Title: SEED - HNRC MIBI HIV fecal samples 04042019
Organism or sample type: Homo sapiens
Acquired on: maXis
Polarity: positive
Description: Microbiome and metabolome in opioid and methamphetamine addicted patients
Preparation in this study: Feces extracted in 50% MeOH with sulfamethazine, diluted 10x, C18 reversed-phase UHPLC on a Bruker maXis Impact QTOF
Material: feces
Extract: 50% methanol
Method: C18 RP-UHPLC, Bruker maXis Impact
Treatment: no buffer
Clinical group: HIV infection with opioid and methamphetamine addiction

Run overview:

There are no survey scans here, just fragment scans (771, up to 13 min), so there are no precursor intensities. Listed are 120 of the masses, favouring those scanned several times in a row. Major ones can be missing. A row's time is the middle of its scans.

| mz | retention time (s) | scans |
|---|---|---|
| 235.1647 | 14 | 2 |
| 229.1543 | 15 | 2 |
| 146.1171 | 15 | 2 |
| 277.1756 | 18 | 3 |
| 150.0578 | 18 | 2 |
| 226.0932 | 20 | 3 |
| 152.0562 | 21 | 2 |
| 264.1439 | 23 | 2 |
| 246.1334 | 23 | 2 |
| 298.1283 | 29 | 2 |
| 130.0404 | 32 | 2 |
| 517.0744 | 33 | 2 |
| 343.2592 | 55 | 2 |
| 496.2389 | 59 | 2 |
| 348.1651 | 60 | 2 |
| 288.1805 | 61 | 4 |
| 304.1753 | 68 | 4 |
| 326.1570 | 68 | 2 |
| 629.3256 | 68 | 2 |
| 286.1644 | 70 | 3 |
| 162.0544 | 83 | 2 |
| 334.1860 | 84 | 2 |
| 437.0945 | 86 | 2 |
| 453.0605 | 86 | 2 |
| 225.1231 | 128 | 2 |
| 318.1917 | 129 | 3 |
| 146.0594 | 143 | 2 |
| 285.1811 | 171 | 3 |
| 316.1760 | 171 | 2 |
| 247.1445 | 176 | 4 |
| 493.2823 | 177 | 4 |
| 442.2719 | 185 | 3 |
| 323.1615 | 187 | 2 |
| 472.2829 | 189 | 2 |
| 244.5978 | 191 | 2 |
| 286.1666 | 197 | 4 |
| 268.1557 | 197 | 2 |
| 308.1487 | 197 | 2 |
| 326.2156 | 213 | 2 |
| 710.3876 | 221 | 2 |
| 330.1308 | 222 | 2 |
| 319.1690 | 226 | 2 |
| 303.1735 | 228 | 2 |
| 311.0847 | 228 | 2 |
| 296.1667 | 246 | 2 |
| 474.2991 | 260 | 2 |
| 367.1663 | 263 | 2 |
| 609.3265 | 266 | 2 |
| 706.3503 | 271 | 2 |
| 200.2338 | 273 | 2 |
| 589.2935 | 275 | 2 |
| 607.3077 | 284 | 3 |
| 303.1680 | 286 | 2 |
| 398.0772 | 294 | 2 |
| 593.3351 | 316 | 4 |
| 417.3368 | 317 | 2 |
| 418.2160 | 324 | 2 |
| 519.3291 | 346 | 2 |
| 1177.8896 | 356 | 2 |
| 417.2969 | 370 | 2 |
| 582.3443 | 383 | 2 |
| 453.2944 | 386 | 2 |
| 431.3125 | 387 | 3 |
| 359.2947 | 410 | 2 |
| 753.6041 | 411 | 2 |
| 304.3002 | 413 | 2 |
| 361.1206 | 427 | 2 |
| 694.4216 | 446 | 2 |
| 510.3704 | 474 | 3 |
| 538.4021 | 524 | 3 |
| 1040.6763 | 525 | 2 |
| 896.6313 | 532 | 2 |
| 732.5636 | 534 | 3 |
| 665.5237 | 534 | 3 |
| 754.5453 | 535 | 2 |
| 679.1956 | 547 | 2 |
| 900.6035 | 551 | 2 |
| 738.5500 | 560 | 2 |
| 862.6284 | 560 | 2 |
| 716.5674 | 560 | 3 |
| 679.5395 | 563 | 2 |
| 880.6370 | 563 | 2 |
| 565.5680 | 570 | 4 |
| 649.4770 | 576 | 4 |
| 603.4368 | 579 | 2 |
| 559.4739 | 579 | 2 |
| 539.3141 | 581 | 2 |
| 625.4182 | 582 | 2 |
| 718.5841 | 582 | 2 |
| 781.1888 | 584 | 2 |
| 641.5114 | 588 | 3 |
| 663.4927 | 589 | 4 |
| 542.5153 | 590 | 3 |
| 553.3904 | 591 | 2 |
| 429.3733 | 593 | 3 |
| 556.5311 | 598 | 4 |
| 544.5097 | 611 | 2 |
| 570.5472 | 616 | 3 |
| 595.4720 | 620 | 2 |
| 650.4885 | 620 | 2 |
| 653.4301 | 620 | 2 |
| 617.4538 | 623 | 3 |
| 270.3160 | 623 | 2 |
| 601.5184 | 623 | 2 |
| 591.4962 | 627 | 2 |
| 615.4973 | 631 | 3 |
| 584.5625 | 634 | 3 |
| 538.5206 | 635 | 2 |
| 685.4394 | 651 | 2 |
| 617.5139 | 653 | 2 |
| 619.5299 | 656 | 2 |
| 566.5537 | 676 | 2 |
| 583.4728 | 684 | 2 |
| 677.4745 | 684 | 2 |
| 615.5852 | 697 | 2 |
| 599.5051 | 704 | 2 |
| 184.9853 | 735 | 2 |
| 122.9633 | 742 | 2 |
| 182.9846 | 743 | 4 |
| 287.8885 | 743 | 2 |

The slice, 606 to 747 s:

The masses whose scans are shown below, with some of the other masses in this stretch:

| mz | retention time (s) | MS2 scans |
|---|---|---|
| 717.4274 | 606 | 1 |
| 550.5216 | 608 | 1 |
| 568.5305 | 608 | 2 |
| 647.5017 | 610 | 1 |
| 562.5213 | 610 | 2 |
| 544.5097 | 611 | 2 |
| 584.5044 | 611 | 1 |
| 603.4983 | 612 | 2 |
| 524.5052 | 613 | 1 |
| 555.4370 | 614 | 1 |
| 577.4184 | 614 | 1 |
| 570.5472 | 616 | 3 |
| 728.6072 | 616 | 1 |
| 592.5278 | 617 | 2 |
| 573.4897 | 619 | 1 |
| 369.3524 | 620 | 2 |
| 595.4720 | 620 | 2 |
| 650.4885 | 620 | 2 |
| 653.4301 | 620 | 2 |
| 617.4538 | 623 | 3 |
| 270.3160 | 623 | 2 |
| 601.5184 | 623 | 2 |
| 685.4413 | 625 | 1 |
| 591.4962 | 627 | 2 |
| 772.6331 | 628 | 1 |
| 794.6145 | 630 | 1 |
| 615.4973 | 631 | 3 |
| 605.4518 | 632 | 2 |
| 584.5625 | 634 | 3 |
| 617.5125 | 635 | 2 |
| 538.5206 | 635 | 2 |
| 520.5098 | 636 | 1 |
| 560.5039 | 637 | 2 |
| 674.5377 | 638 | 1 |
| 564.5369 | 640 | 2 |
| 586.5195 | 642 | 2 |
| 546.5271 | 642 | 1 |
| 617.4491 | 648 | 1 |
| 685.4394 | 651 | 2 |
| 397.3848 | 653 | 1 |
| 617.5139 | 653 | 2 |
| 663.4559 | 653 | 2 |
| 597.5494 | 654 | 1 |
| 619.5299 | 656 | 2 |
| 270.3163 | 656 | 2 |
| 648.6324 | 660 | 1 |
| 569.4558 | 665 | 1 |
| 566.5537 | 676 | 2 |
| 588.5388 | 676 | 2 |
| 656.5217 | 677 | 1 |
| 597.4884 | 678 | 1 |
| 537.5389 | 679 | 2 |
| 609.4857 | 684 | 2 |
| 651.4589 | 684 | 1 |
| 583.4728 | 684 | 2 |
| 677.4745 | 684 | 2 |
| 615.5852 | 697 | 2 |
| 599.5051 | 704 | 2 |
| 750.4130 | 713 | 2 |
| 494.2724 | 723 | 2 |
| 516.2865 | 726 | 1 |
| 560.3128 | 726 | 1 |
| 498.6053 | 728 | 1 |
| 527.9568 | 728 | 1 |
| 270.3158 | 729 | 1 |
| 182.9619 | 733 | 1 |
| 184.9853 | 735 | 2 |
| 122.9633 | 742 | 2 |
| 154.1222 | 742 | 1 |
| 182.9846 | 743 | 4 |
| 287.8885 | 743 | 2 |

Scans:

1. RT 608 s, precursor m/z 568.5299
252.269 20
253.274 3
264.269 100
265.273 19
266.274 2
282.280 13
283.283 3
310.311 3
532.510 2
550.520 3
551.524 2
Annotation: Ion C35H70NO4+, likely [M+H]+ of C35H69NO4; structure open. Class: Sphingolipids.
Fragment ions: m/z 282.280 C18H36NO+ | m/z 264.269 C18H34N+ | m/z 252.269 C17H34N+
Candidates for C35H69NO4 [M+H]+, with the chance of each: 0.18 CCCCCCCCCCCCCC=CC(O)C(CO)NC(=O)CCCCCCCCCCCCCCCOC | 0.82 something else

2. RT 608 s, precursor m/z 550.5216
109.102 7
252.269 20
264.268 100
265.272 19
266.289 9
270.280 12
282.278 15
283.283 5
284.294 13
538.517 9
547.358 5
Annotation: Appears at about the same time as scan 1, and together they fit one molecule, C35H69NO4, as [M+H]+ there and [M+H-H2O]+ here. From this scan alone: [M+H]+ of Cer 18:1;O2/17:1, C35H67NO3 (rule-based lipid annotation).
Fragment ions: m/z 284.294 C18H38NO+ | m/z 282.278 C18H36NO+ | m/z 270.280 C17H36NO+ | m/z 264.268 C18H34N+ | m/z 252.269 C17H34N+ | m/z 109.102 C8H13+

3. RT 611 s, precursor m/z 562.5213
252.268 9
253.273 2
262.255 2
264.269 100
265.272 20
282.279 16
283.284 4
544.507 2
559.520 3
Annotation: Fragments are those of a ceramide. Mass fits Cer 18:1;O2/18:2, C36H67NO3, as [M+H]+.
Fragment ions: m/z 282.279 C18H36NO+ | m/z 264.269 C18H34N+ | m/z 252.268 C17H34N+

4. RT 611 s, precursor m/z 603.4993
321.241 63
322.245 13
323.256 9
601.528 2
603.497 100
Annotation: Ion formula probably C36H68NaO5+. This scan alone may not settle the call.
Candidates for C36H68O5 [M+Na]+, with the chance of each: 0.13 [(Z,12R)-12-hydroxyoctadec-9-enoyl] 12-hydroxyoctadecanoate, CCCCCCC(O)CC=CCCCCCCCC(=O)OC(=O)CCCCCCCCCCC(O)CCCCCC | 0.07 12-(12-hydroxyoctadecanoyloxy)octadec-9-enoic acid, CCCCCCC(O)CCCCCCCCCCC(=O)OC(CC=CCCCCCCCC(=O)O)CCCCCC | 0.80 something else

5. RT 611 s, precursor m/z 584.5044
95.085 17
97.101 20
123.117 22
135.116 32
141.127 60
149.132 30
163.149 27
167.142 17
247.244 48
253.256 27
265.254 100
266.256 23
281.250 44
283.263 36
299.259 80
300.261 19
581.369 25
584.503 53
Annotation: Elutes with scan 3, and the two masses fit one molecule, C36H67NO3, as [M+H]+ there and [M+Na]+ here. Likely the lipid Cer 36:3;O2 (C36H67NO3, [M+Na]+). Another ion of the same compound would help confirm this.
Fragment ions: m/z 584.503 C36H67NNaO3+ precursor | m/z 299.259 C18H35O3+ | m/z 283.263 C18H35O2+ | m/z 265.254 C18H33O+ | m/z 167.142 C11H19O+ | m/z 163.149 C12H19+ | m/z 149.132 C11H17+ | m/z 141.127 C9H17O+ | m/z 135.116 C10H15+ | m/z 123.117 C9H15+ | m/z 97.101 C7H13+ | m/z 95.085 C7H11+

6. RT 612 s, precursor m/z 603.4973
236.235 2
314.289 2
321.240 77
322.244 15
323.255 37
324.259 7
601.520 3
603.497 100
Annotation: Ion formula probably C36H68NaO5+.
Candidates for C36H68O5 [M+Na]+, with the chance of each: 0.18 [(Z,12R)-12-hydroxyoctadec-9-enoyl] 12-hydroxyoctadecanoate, CCCCCCC(O)CC=CCCCCCCCC(=O)OC(=O)CCCCCCCCCCC(O)CCCCCC | 0.09 12-(12-hydroxyoctadecanoyloxy)octadec-9-enoic acid, CCCCCCC(O)CCCCCCCCCCC(=O)OC(CC=CCCCCCCCC(=O)O)CCCCCC | 0.73 something else

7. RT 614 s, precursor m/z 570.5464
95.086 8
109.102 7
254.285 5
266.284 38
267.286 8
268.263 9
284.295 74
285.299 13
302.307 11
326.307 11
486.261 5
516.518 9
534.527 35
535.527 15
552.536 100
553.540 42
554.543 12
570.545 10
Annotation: Tentatively the lipid Cer 35:0;O3 (C35H71NO4, [M+H]+).
Fragment ions: m/z 570.545 C35H72NO4+ precursor | m/z 552.536 C35H70NO3+ loss of H2O | m/z 534.527 C35H68NO2+ loss of 2 H2O | m/z 326.307 C20H40NO2+ | m/z 284.295 C18H38NO+ | m/z 268.263 C17H34NO+ | m/z 266.284 C18H36N+ | m/z 254.285 C17H36N+ | m/z 109.102 C8H13+ | m/z 95.086 C7H11+

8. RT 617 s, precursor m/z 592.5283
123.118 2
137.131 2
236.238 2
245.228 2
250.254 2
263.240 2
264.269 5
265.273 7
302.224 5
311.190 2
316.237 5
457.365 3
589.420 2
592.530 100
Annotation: Elutes with scan 7, and together they fit one molecule, C35H71NO4, as [M+H]+ there and [M+Na]+ here. Likely the lipid Cer 35:0;O3 (C35H71NO4, [M+Na]+). Another ion of the same compound would help confirm this.
Fragment ions: m/z 592.530 C35H71NNaO4+ precursor | m/z 264.269 C18H34N+ | m/z 250.254 C17H32N+ | m/z 245.228 C18H29+ | m/z 236.238 C16H30N+

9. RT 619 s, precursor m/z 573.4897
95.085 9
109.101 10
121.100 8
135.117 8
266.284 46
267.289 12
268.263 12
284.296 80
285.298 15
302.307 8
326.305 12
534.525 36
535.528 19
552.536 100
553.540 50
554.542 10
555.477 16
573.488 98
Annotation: Ion formula probably C35H66NaO4+. Another ion of the same compound would help confirm this. Much of the strong signal is not assigned to this ion.

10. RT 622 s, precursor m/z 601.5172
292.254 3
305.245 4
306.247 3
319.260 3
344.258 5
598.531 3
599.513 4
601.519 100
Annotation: Ion formula probably C39H69O4+. This scan alone may not settle the call.

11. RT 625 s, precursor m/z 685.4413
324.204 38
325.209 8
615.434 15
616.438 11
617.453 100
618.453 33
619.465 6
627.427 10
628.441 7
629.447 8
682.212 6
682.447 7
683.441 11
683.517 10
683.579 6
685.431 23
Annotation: Ranked ion formulas (unconfirmed): C42H63NaO4P+ 0.09. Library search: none.

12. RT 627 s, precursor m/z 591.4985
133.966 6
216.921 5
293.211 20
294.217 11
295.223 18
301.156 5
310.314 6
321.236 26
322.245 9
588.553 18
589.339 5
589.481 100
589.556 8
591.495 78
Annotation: The ion is C35H68NaO5+.

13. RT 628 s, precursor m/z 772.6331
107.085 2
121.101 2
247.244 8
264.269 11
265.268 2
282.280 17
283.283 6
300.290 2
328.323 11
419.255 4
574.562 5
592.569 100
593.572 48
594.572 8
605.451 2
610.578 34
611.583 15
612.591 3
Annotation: Ion C44H86NO9+, likely [M+H]+ of C44H85NO9; structure open. Class: Sphingolipids.
Fragment ions: m/z 610.578 C38H76NO4+ | m/z 592.569 C38H74NO3+ | m/z 328.323 C20H42NO2+ | m/z 282.280 C18H36NO+ | m/z 264.269 C18H34N+

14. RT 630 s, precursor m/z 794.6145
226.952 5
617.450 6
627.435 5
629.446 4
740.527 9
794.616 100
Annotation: Elutes with scan 13, and together they fit one molecule, C44H85NO9, as [M+H]+ there and [M+Na]+ here. The ion is then C44H85NNaO9+.

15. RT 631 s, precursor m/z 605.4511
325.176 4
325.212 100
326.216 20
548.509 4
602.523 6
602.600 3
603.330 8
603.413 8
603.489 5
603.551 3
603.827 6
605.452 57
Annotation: Ion formula probably C35H66KO5+. Another ion of the same compound would help confirm this.

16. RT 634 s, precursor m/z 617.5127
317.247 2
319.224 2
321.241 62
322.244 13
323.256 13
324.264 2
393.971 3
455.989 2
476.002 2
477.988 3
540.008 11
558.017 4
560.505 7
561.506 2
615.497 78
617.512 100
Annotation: Ion formula probably C37H70NaO5+.

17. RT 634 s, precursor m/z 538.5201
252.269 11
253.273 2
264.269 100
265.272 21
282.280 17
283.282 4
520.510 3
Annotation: [M+H]+ of Cer 18:1;O2/16:0, C34H67NO3 (rule-based lipid annotation).
Fragment ions: m/z 282.280 C18H36NO+ | m/z 264.269 C18H34N+ | m/z 252.269 C17H34N+

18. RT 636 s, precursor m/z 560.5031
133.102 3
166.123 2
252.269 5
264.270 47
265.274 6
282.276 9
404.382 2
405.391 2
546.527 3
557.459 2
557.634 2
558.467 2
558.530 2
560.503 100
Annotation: Comes out with scan 17, and together they fit one molecule, C34H67NO3, as [M+H]+ there and [M+Na]+ here. Likely the lipid Cer 34:1;O2 (C34H67NO3, [M+Na]+). Another ion of the same compound would help confirm this.
Fragment ions: m/z 560.503 C34H67NNaO3+ precursor | m/z 404.382 C25H51NNaO+ | m/z 282.276 C18H36NO+ | m/z 264.270 C18H34N+ | m/z 252.269 C17H34N+ | m/z 166.123 C10H16NO+

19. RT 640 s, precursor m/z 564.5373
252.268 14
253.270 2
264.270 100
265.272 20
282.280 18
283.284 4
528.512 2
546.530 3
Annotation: The fragments point to ceramide: Cer 18:1;O2/18:1, C36H69NO3, [M+H]+. Double-bond positions are not determined.
Fragment ions: m/z 282.280 C18H36NO+ | m/z 264.270 C18H34N+ | m/z 252.268 C17H34N+

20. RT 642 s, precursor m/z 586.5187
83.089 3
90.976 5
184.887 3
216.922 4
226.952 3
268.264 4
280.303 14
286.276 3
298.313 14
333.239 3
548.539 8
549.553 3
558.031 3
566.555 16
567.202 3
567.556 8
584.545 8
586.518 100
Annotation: Comes out with scan 19, and together they fit one molecule, C36H69NO3, as [M+H]+ there and [M+Na]+ here. The ion is then C36H69NNaO3+.

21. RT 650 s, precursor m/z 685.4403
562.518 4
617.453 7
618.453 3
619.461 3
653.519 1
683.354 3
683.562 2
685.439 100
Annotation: The ion is C42H63NaO4P+. Another ion of the same compound would help confirm this.

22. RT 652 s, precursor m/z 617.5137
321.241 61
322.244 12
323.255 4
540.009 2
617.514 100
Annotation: Ion C37H70NaO5+, likely [M+Na]+ of C37H70O5; structure open.

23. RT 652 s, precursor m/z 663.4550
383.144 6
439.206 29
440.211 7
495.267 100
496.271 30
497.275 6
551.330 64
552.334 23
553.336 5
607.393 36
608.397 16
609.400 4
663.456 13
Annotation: C42H63O4P, seen as [M+H]+. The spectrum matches Tris(2,4-di-tert-butylphenyl)phosphate, CC(C)(C)c1ccc(OP(=O)(Oc2ccc(C(C)(C)C)cc2C(C)(C)C)Oc2ccc(C(C)(C)C)cc2C(C)(C)C)c(C(C)(C)C)c1 (MSI level 2). Compound class: Organic phosphoric acids and derivatives.
Fragment ions: m/z 663.456 C42H64O4P+ precursor | m/z 607.393 C38H56O4P+ loss of C4H8 | m/z 551.330 C34H48O4P+ | m/z 495.267 C30H40O4P+ | m/z 439.206 C26H32O4P+

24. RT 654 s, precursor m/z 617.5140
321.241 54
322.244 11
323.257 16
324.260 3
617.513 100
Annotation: Ion C37H70NaO5+, likely [M+Na]+ of C37H70O5; structure open.

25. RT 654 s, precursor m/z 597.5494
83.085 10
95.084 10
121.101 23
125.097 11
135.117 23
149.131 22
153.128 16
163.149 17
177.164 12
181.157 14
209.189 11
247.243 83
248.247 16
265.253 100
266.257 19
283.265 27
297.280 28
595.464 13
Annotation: Ion C37H73O5+, likely [M+H]+ of C37H72O5; structure open. Class: Fatty Acyls.
Fragment ions: m/z 297.280 C19H37O2+ | m/z 283.265 C18H35O2+ | m/z 265.253 C18H33O+ | m/z 247.243 C18H31+ | m/z 209.189 C14H25O+ | m/z 181.157 C12H21O+ | m/z 177.164 C13H21+ | m/z 163.149 C12H19+ | m/z 153.128 C10H17O+ | m/z 149.131 C11H17+ | m/z 135.117 C10H15+ | m/z 125.097 C8H13O+ | m/z 121.101 C9H13+ | m/z 95.084 C7H11+ | m/z 83.085 C6H11+
Candidates for C37H72O5 [M+H]+, with the chance of each: 0.26 (18-methoxy-18-oxooctadecan-7-yl) 12-hydroxyoctadecanoate, CCCCCCC(O)CCCCCCCCCCC(=O)OC(CCCCCC)CCCCCCCCCCC(=O)OC | 0.74 something else

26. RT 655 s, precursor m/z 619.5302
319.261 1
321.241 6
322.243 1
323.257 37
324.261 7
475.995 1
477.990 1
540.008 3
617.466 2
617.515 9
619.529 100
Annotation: Appears at about the same time as scan 25, and the two masses fit one molecule, C37H72O5, as [M+H]+ there and [M+Na]+ here. Tentatively dinonan-5-yl 10-hydroxynonadecanedioate, CCCCC(CCCC)OC(=O)CCCCCCCCC(O)CCCCCCCCC(=O)OC(CCCC)CCCC or a related isomer (C37H72O5, [M+Na]+). Class: Fatty Acyls. Another ion of the same compound would help confirm this.

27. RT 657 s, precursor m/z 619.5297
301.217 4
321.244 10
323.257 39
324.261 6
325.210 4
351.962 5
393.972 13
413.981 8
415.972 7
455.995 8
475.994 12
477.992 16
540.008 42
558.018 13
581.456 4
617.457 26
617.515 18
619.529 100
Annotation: Comes out with scan 25, and together they fit one molecule, C37H72O5, as [M+H]+ there and [M+Na]+ here. That would make the ion C37H72NaO5+.

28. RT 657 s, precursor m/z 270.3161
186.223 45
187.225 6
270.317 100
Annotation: The ion is C18H40N+. This scan alone may not settle the call.

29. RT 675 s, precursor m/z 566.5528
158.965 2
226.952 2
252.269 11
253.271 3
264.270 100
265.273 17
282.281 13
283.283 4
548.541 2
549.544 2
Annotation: Level 3: Cer 18:1;O2/18:0 | C36H71NO3 | [M+H]+.
Fragment ions: m/z 252.269 C17H34N+

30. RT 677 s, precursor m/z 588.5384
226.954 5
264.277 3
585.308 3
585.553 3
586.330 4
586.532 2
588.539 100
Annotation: Appears at about the same time as scan 29, and the two masses fit one molecule, C36H71NO3, as [M+H]+ there and [M+Na]+ here. Going by this scan only: Reads as inorganic or metal-containing ion. This scan alone may not settle the call.

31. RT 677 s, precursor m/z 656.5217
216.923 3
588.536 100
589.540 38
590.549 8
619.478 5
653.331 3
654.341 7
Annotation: Reads as inorganic or metal-containing ion.

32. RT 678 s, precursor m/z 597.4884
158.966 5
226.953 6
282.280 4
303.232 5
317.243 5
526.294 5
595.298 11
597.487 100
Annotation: Ion formula probably C37H66NaO4+. Another ion of the same compound would help confirm this.

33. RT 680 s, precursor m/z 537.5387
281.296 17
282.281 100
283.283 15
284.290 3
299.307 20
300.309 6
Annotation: The ion is C34H69N2O2+. This scan alone may not settle the call.

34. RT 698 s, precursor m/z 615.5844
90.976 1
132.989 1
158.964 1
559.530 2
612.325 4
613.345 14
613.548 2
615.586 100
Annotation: Reads as inorganic or metal-containing ion. This scan alone may not settle the call.

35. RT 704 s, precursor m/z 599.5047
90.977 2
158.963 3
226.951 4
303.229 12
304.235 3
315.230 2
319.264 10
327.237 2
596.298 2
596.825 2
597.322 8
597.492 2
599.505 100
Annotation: Ion formula probably C37H68NaO4+. This scan alone may not settle the call.

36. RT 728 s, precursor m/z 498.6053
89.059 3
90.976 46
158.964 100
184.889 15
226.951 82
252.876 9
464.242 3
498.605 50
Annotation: Reads as inorganic or metal-containing ion.

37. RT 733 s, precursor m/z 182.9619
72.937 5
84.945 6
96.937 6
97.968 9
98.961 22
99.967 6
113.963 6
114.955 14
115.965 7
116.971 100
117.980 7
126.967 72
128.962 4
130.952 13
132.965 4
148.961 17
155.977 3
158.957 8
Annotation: Reads as inorganic or metal-containing ion.

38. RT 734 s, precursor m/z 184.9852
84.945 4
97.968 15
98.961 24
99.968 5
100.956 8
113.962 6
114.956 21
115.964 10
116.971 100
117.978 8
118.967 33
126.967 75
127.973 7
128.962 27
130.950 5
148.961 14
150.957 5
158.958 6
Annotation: Reads as inorganic or metal-containing ion.

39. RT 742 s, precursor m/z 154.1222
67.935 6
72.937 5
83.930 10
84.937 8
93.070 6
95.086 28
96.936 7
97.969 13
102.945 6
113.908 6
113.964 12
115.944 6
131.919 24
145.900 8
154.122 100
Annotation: Ion formula probably C9H16NO+.

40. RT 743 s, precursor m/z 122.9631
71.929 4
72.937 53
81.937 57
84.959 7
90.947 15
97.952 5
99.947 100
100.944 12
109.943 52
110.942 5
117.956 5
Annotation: Reads as inorganic or metal-containing ion.

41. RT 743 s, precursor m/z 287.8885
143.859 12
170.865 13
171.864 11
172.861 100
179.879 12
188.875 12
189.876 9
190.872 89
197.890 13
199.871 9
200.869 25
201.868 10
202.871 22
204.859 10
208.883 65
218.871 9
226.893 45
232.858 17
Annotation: Reads as inorganic or metal-containing ion.

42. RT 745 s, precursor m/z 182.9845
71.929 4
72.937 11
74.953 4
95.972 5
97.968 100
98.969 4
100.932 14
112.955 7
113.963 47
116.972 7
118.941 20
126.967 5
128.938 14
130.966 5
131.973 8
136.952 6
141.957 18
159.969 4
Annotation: Reads as inorganic or metal-containing ion.

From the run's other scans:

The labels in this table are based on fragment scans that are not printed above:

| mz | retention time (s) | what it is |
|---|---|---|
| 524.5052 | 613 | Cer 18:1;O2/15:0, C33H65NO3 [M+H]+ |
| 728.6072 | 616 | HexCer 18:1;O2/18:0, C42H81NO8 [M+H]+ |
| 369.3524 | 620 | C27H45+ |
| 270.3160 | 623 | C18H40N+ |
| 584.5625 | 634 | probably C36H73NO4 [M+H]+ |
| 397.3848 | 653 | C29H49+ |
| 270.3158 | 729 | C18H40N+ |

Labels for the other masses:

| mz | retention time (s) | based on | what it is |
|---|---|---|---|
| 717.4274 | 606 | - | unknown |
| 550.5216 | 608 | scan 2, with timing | Cer 18:1;O2/17:1, C35H67NO3 [M+H]+, though it may just be [M+H-H2O]+ of the molecule that gives 568.5305 (C35H69NO4) |
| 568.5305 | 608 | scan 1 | probably C35H69NO4 [M+H]+ |
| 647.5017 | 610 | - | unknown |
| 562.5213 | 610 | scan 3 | Cer 18:1;O2/18:2, C36H67NO3 [M+H]+ |
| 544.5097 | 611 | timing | probably [M+H-H2O]+ of the molecule that gives 562.5213 (Cer 18:1;O2/18:2) |
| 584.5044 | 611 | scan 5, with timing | probably [M+Na]+ of the molecule that gives 562.5213 (Cer 18:1;O2/18:2) |
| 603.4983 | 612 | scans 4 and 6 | tentatively C36H68NaO5+ |
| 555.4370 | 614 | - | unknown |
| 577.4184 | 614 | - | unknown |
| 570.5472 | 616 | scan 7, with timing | probably [M+H]+ of the molecule that gives 592.5278 (likely Cer 35:0;O3) |
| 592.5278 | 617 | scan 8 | likely Cer 35:0;O3, C35H71NO4 [M+Na]+ |
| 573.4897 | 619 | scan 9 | tentatively C35H66NaO4+ (the spectrum may be mixed) |
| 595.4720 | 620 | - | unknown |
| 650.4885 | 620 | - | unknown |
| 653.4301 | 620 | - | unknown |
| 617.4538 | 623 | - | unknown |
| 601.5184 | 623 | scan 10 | tentatively C39H69O4+ |
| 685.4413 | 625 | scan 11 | unknown |
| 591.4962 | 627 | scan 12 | probably C35H68NaO5+ |
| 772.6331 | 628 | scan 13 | probably C44H85NO9 [M+H]+ |
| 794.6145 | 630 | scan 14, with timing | probably [M+Na]+ of the molecule that gives 772.6331 (C44H85NO9) |
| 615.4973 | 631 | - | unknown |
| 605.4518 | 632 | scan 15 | tentatively C35H66KO5+ |
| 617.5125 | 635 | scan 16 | tentatively C37H70NaO5+ |
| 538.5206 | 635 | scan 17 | Cer 18:1;O2/16:0, C34H67NO3 [M+H]+ |
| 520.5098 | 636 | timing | probably [M+H-H2O]+ of the molecule that gives 538.5206 (Cer 18:1;O2/16:0) |
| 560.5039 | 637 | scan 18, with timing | probably [M+Na]+ of the molecule that gives 538.5206 (Cer 18:1;O2/16:0) |
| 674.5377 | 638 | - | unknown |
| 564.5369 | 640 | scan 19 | Cer 18:1;O2/18:1, C36H69NO3 [M+H]+ |
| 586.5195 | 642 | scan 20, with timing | probably [M+Na]+ of the molecule that gives 564.5369 (Cer 18:1;O2/18:1) |
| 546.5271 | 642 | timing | probably [M+H-H2O]+ of the molecule that gives 564.5369 (Cer 18:1;O2/18:1) |
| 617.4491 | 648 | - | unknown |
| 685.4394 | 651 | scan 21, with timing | probably [M+Na]+ of the molecule that gives 663.4559 (putatively Tris(2,4-di-tert-butylphenyl)phosphate), usually a lab contaminant |
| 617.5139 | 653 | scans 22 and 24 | probably C37H70O5 [M+Na]+ |
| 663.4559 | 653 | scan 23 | putatively Tris(2,4-di-tert-butylphenyl)phosphate, C42H63O4P [M+H]+, usually a lab contaminant |
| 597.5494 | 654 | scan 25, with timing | probably [M+H]+ of the molecule that gives 619.5299 (tentatively dinonan-5-yl 10-hydroxynonadecanedioate or an isomer), usually a lab contaminant |
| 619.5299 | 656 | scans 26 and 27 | tentatively dinonan-5-yl 10-hydroxynonadecanedioate or an isomer, C37H72O5 [M+Na]+, usually a lab contaminant |
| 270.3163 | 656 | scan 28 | probably C18H40N+ |
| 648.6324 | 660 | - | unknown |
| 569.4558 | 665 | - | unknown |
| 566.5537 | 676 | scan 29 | Cer 18:1;O2/18:0, C36H71NO3 [M+H]+ |
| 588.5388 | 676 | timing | probably [M+Na]+ of the molecule that gives 566.5537 (Cer 18:1;O2/18:0) |
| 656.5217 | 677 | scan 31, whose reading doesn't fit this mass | unknown |
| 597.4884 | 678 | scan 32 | tentatively C37H66NaO4+ |
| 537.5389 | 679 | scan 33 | probably C34H69N2O2+ |
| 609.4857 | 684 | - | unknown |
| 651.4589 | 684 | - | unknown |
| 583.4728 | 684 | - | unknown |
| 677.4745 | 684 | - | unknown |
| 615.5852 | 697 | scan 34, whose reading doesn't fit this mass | unknown |
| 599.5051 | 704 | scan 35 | tentatively C37H68NaO4+ |
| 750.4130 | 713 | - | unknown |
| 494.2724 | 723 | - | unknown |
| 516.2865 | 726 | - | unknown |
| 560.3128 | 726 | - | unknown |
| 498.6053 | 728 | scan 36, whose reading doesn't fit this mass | unknown |
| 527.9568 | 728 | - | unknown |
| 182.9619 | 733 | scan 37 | probably an inorganic or metal-containing ion |
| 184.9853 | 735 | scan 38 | probably an inorganic or metal-containing ion |
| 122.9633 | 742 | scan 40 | probably an inorganic or metal-containing ion |
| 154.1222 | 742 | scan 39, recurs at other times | tentatively C9H16NO+ (perhaps background, or a peak's tail) |
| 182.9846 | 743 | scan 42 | probably an inorganic or metal-containing ion |
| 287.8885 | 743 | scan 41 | probably an inorganic or metal-containing ion |

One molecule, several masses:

- At 610 s, 3 masses probably come from one molecule, Cer 18:1;O2/18:2 (C36H67NO3): 562.5213 [M+H]+, 584.5044 [M+Na]+ and 544.5097 [M+H-H2O]+.
- At 617 s, 2 masses probably come from one molecule, likely Cer 35:0;O3 (C35H71NO4): 592.5278 [M+Na]+ and 570.5472 [M+H]+.
- At 628 s, 2 masses probably come from one molecule, C44H85NO9: 772.6331 [M+H]+ and 794.6145 [M+Na]+.
- At 635 s, 3 masses probably come from one molecule, Cer 18:1;O2/16:0 (C34H67NO3): 538.5206 [M+H]+, 560.5039 [M+Na]+ and 520.5098 [M+H-H2O]+.
- At 640 s, 3 masses probably come from one molecule, Cer 18:1;O2/18:1 (C36H69NO3): 564.5369 [M+H]+, 586.5195 [M+Na]+ and 546.5271 [M+H-H2O]+.
- At 653 s, 2 masses probably come from one molecule, putatively Tris(2,4-di-tert-butylphenyl)phosphate (C42H63O4P), usually a lab contaminant: 663.4559 [M+H]+ and 685.4394 [M+Na]+.
- At 656 s, 2 masses probably come from one molecule, tentatively dinonan-5-yl 10-hydroxynonadecanedioate or an isomer (C37H72O5), usually a lab contaminant: 619.5299 [M+Na]+ and 597.5494 [M+H]+.
- At 676 s, 2 masses probably come from one molecule, Cer 18:1;O2/18:0 (C36H71NO3): 566.5537 [M+H]+ and 588.5388 [M+Na]+.